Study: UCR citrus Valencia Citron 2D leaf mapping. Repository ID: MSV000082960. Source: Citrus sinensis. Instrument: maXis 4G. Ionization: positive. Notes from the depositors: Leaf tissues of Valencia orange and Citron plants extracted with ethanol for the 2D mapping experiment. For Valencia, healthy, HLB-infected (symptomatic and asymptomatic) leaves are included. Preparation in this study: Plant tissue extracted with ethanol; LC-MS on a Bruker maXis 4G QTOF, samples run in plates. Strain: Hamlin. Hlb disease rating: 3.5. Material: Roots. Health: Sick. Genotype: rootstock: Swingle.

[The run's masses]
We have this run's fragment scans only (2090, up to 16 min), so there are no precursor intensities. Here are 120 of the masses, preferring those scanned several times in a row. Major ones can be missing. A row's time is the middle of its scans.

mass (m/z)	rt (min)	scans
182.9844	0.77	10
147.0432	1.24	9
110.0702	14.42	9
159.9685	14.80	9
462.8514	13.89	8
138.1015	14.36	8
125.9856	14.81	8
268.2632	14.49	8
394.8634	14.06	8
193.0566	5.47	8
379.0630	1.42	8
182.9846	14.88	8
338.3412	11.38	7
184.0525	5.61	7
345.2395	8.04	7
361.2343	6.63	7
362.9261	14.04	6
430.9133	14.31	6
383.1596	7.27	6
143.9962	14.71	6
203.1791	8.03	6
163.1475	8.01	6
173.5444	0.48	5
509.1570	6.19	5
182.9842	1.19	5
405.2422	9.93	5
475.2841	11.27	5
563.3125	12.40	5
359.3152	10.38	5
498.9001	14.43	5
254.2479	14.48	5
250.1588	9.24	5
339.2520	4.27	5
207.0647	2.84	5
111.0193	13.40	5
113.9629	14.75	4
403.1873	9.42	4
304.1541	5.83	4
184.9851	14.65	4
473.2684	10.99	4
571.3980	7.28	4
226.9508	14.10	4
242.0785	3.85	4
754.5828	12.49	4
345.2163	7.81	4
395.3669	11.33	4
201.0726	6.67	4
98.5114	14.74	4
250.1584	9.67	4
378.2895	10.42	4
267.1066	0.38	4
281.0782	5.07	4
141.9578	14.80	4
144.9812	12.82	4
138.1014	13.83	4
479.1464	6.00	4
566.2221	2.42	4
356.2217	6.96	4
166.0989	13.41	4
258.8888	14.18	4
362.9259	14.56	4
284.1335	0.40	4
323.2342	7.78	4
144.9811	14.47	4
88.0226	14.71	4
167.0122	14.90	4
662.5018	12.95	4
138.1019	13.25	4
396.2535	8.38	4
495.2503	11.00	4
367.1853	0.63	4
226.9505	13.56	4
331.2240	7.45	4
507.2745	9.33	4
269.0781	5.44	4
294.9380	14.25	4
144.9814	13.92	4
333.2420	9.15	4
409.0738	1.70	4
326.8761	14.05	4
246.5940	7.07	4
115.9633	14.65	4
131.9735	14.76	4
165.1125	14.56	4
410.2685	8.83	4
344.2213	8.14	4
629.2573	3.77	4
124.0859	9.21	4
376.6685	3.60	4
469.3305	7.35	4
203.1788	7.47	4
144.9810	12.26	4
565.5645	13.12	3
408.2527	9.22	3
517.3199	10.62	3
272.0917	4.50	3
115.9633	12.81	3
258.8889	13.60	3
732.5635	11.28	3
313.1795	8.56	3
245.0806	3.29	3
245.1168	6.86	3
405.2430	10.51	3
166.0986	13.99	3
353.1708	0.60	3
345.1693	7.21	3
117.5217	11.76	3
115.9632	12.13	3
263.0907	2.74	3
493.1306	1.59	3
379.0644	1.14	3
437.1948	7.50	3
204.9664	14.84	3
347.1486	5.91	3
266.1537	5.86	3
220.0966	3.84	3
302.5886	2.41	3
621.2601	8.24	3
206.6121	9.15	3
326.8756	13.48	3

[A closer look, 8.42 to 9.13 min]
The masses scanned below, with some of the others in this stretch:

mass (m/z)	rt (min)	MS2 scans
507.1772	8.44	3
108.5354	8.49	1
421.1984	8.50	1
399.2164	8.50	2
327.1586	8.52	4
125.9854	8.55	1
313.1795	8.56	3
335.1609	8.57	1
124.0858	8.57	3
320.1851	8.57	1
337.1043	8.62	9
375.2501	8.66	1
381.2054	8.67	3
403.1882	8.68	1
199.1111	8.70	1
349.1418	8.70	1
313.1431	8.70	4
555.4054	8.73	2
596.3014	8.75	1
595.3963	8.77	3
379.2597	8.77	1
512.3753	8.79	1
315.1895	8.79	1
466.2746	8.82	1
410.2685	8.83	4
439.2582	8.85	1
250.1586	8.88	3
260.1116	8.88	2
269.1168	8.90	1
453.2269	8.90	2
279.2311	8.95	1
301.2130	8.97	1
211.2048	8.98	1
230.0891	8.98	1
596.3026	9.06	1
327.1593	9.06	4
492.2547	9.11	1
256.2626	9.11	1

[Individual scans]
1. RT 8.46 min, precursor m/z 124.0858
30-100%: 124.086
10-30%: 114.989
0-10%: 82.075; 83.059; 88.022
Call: The ion is C6H10N3+. A better scan would help confirm this.

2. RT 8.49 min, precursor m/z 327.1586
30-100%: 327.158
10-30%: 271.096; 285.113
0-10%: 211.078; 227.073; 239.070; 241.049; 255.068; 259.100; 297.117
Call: Ion formula probably C20H23O4+. A better scan would help confirm this.

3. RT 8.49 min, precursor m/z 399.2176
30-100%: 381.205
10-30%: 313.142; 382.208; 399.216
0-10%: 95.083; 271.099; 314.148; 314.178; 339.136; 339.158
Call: Ion formula probably C24H31O5+.
Structure candidates for C24H30O5 [M+H]+, most likely first: CCCCCc1cc(=O)oc2c3c(c(C(=O)CC(C)C)c(O)c12)OC(C)(C)C=C3 (0.08) | Mammea C/AB cyclo D, CCCCCc1cc(=O)oc2c3c(c(C(=O)C(C)CC)c(O)c12)OC(C)(C)C=C3 (0.06) | none of these (0.86)
Assigned peaks: 399.216: C24H31O5+ precursor | 381.205: C24H29O4+ (H2O lost) | 339.158: C21H23O4+ (C3H8O lost) | 313.142: C19H21O4+ (C5H10O lost)

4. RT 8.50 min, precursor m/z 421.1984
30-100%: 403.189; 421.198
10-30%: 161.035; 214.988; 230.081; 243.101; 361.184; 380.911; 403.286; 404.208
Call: [M+Na]+ of C24H30O5; best candidate, uncertain: Beraprost, CC#CCC(C)C(O)C=CC1C(O)CC2Oc3c(CCCC(=O)O)cccc3C21. A better scan would help confirm this.
Structure candidates for C24H30O5 [M+Na]+, most likely first: Beraprost, CC#CCC(C)C(O)C=CC1C(O)CC2Oc3c(CCCC(=O)O)cccc3C21 (0.53) | none of these (0.47)
Assigned peaks: 421.198: C24H30NaO5+ precursor | 403.189: C24H28NaO4+ (H2O lost) | 243.101: C15H15O3+

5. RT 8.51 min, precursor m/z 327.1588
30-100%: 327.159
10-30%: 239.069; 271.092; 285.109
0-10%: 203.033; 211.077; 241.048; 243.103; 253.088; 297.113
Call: The ion is C20H23O4+.

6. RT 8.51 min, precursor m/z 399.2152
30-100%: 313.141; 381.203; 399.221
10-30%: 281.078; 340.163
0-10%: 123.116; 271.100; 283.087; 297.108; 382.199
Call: Appears at about the same time as scan 4, and together they fit one molecule, C24H30O5, as [M+Na]+ there and [M+H]+ here. The ion is then C24H31O5+.
Assigned peaks: 381.203: C24H29O4+ (H2O lost) | 313.141: C19H21O4+ (C5H10O lost) | 297.108: C18H17O4+ | 123.116: C9H15+

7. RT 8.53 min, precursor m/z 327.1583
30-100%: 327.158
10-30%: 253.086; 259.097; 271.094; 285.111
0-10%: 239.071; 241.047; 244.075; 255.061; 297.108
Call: Ion C20H23O4+, likely [M+H]+ of C20H22O4; structure open.
Structure candidates for C20H22O4 [M+H]+, most likely first: Dentatin, C=CC(C)(C)c1c2c(c(OC)c3ccc(=O)oc13)C=CC(C)(C)O2 (0.46) | C=CCc1cc(O)c(O)c(-c2cc(CC=C)cc(OC)c2OC)c1 (0.04) | C=CCc1cc(OC)c(O)cc1-c1cc(O)c(OC)cc1CC=C (0.04) | none of these (0.46)
Assigned peaks: 327.158: C20H23O4+ precursor | 285.111: C17H17O4+ (C3H6 lost) | 271.094: C16H15O4+ (C4H8 lost) | 259.097: C15H15O4+ (C5H8 lost) | 253.086: C16H13O3+ (C4H10O lost) | 241.047: C14H9O4+ (C6H14 lost) | 239.071: C15H11O3+ (C5H12O lost)

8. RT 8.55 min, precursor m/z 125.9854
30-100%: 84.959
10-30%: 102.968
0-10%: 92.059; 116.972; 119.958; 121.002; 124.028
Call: Probably not a sample metabolite as such: calcium adduct ion, CaC3H4NO2+.

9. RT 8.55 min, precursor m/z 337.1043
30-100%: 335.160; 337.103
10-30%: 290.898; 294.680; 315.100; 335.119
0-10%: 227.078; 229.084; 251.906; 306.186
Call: No annotation.

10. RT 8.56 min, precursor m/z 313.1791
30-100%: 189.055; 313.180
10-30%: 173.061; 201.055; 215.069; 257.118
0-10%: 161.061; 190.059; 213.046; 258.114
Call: The ion is C20H25O3+. A better scan would help confirm this.
Assigned peaks: 313.180: C20H25O3+ precursor | 257.118: C16H17O3+ (C4H8 lost) | 215.069: C13H11O3+ (C7H14 lost) | 201.055: C12H9O3+ | 189.055: C11H9O3+

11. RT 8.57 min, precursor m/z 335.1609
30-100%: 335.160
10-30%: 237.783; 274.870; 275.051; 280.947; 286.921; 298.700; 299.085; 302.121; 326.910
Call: The ion is C20H24NaO3+. This ion alone may not settle the call. Some main peaks are unassigned, so the spectrum may be mixed.

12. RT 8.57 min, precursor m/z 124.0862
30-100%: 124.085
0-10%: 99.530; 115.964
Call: Ion formula probably C6H10N3+. A better scan would help confirm this.

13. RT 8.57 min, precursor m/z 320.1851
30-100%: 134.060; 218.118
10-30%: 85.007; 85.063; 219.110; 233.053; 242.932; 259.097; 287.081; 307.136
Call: Ion formula probably C18H26NO4+. A better scan would help confirm this. Some main peaks are unassigned, so the spectrum may be mixed.

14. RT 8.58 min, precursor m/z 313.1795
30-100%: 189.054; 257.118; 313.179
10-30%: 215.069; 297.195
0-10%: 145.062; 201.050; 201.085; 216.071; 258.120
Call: Ion C20H25O3+, likely [M+H]+ of C20H24O3; structure open.
Assigned peaks: 313.179: C20H25O3+ precursor | 257.118: C16H17O3+ (C4H8 lost) | 215.069: C13H11O3+ (C7H14 lost) | 189.054: C11H9O3+

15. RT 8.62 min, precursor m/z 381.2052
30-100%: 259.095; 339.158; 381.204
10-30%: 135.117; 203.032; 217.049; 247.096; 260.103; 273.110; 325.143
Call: Ion C24H29O4+, likely [M+H]+ of C24H28O4; structure open.
Structure candidates for C24H28O4 [M+H]+, most likely first: Kinocoumarin, C=CC(C)(C)C1=Cc2c(c(C(C)(C)C=C)c3oc(=O)ccc3c2O)OC1(C)C (0.08) | Clausarin, C=CC(C)(C)c1cc2c(O)c3c(c(C(C)(C)C=C)c2oc1=O)OC(C)(C)C=C3 (0.06) | none of these (0.86)
Assigned peaks: 381.204: C24H29O4+ precursor | 339.158: C21H23O4+ (C3H6 lost) | 325.143: C20H21O4+ (C4H8 lost) | 273.110: C16H17O4+ | 259.095: C15H15O4+ | 247.096: C14H15O4+ | 217.049: C12H9O4+ | 203.032: C11H7O4+ | 135.117: C10H15+

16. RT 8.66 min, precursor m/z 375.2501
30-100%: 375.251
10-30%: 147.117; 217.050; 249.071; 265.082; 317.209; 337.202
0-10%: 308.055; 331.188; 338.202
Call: Ion formula probably C21H36NaO4+. This ion alone may not settle the call.

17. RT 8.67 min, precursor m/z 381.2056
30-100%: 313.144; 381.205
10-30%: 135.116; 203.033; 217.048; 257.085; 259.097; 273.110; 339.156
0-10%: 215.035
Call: Ion C24H29O4+, likely [M+H]+ of C24H28O4; structure open.
Assigned peaks: 381.205: C24H29O4+ precursor | 339.156: C21H23O4+ (C3H6 lost) | 313.144: C19H21O4+ (C5H8 lost) | 273.110: C16H17O4+ | 259.097: C15H15O4+ | 217.048: C12H9O4+ | 203.033: C11H7O4+ | 135.116: C10H15+

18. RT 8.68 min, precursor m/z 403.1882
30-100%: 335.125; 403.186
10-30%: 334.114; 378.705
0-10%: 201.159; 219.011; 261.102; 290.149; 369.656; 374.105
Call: Elutes with scan 15, and together they fit one molecule, C24H28O4, as [M+H]+ there and [M+Na]+ here. That would make the ion C24H28NaO4+.

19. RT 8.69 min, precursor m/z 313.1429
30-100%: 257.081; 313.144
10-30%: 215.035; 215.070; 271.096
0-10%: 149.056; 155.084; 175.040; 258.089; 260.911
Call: Ion C19H21O4+, likely [M+H]+ of C19H20O4; structure open.
Assigned peaks: 313.144: C19H21O4+ precursor | 271.096: C16H15O4+ (C3H6 lost) | 257.081: C15H13O4+ (C4H8 lost) | 215.070: C13H11O3+ (C6H10O lost) | 155.084: C12H11+

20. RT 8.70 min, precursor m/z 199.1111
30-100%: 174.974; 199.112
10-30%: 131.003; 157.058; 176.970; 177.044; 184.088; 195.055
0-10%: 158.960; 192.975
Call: The ion is C14H15O+. A better scan would help confirm this. Some main peaks are unassigned, so the spectrum may be mixed.

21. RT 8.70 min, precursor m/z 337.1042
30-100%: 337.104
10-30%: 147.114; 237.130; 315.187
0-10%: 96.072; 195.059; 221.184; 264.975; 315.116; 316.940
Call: Ion formula probably C18H18NaO5+.

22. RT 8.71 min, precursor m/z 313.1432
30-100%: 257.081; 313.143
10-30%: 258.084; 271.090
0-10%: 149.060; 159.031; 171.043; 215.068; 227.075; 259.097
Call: Ion C19H21O4+, likely [M+H]+ of C19H20O4; structure open.
Assigned peaks: 313.143: C19H21O4+ precursor | 259.097: C15H15O4+ (C4H6 lost) | 257.081: C15H13O4+ (C4H8 lost) | 215.068: C13H11O3+ (C6H10O lost) | 171.043: C11H7O2+ | 149.060: C9H9O2+

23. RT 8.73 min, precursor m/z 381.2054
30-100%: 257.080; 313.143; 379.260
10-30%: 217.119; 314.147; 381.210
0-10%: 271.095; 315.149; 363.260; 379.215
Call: Ion formula probably C24H29O4+. A better scan would help confirm this.

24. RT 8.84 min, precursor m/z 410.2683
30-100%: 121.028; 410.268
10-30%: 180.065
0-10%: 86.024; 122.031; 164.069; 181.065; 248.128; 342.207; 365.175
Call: Ion formula probably C26H36NO3+.
Assigned peaks: 410.268: C26H36NO3+ precursor | 342.207: C21H28NO3+ (C5H8 lost) | 248.128: C14H18NO3+ | 180.065: C9H10NO3+ | 164.069: C9H10NO2+ | 121.028: C7H5O2+

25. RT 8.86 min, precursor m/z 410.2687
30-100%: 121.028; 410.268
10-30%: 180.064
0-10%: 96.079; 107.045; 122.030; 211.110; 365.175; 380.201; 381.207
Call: Ion formula probably C26H36NO3+. A better scan would help confirm this.
Assigned peaks: 410.268: C26H36NO3+ precursor | 211.110: C15H15O+ | 180.064: C9H10NO3+ | 121.028: C7H5O2+

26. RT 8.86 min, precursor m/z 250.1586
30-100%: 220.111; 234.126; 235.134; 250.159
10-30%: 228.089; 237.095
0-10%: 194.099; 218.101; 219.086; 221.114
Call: Ion C18H20N+, likely [M+H]+ of C18H19N; structure open.
Assigned peaks: 250.159: C18H20N+ precursor | 234.126: C17H16N+ (CH4 lost) | 220.111: C16H14N+ (C2H6 lost)

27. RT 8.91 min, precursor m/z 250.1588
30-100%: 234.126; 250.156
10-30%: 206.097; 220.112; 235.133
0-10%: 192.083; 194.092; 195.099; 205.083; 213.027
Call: Ion C18H20N+, likely [M+H]+ of C18H19N; structure open.
Assigned peaks: 250.156: C18H20N+ precursor | 234.126: C17H16N+ (CH4 lost) | 220.112: C16H14N+ (C2H6 lost) | 206.097: C15H12N+ (C3H8 lost)

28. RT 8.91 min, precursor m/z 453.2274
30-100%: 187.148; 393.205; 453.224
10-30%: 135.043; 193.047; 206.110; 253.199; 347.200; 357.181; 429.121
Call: Ion formula probably C27H33O6+.

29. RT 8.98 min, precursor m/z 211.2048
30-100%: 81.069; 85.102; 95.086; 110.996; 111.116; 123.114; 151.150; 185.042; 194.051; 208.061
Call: Ion formula probably C14H27O+. Some main peaks are unassigned, so the spectrum may be mixed.

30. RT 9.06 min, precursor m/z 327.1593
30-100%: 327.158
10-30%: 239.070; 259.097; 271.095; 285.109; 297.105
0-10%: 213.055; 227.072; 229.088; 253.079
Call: Ion C20H23O4+, likely [M+H]+ of C20H22O4; structure open.

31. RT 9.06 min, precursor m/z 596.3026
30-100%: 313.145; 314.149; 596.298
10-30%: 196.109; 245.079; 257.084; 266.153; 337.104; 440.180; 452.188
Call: Candidate ion formulas, none certain: C37H42NO6+, score 0.45.

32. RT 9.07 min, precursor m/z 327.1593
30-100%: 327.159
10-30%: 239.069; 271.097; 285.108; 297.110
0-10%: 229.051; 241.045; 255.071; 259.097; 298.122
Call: Ion formula probably C20H23O4+.

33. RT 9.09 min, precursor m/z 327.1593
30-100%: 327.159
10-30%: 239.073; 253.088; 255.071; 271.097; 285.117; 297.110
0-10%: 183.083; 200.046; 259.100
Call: Ion formula probably C20H23O4+.

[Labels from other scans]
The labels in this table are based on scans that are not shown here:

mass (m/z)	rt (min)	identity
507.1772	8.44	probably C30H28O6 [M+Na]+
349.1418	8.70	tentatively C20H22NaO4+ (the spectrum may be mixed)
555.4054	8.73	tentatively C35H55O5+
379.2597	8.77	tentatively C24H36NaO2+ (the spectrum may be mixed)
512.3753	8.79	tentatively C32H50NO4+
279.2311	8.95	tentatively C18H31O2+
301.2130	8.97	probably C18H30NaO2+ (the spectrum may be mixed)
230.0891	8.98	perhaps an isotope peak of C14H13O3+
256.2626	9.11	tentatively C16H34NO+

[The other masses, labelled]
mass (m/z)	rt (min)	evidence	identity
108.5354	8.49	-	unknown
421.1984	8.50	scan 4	tentatively Beraprost, C24H30O5 [M+Na]+
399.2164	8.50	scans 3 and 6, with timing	probably [M+H]+ of the molecule that gives 421.1984 (tentatively Beraprost)
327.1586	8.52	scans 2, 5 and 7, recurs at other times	probably C20H22O4 [M+H]+ (perhaps background, or a peak's tail)
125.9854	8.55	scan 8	probably a calcium adduct ion
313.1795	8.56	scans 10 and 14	probably C20H24O3 [M+H]+
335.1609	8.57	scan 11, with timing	probably [M+Na]+ of the molecule that gives 313.1795 (C20H24O3)
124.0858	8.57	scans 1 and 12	probably C6H10N3+
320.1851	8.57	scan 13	tentatively C18H26NO4+ (the spectrum may be mixed)
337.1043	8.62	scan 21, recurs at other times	tentatively C18H18NaO5+ (perhaps background, or a peak's tail)
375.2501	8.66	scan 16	tentatively C21H36NaO4+
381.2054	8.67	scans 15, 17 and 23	probably C24H28O4 [M+H]+
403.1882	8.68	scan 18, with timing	probably [M+Na]+ of the molecule that gives 381.2054 (C24H28O4)
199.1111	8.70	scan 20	probably C14H15O+ (the spectrum may be mixed)
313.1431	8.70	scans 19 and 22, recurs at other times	probably C19H20O4 [M+H]+ (perhaps background, or a peak's tail)
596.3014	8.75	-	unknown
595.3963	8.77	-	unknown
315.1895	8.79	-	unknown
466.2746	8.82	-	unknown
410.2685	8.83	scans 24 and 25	tentatively C26H36NO3+
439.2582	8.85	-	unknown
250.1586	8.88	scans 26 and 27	probably C18H19N [M+H]+
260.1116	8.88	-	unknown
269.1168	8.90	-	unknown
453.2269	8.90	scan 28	tentatively C27H33O6+
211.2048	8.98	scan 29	tentatively C14H27O+ (the spectrum may be mixed)
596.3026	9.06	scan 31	unknown
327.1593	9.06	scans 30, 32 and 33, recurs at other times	probably C20H22O4 [M+H]+ (perhaps background, or a peak's tail)
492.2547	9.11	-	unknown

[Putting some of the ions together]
- At 8.50 min, 2 masses probably come from one molecule, tentatively Beraprost (C24H30O5): 421.1984 [M+Na]+ and 399.2164 [M+H]+.
- At 8.56 min, 2 masses probably come from one molecule, C20H24O3: 313.1795 [M+H]+ and 335.1609 [M+Na]+.
- At 8.67 min, 2 masses probably come from one molecule, C24H28O4: 381.2054 [M+H]+ and 403.1882 [M+Na]+.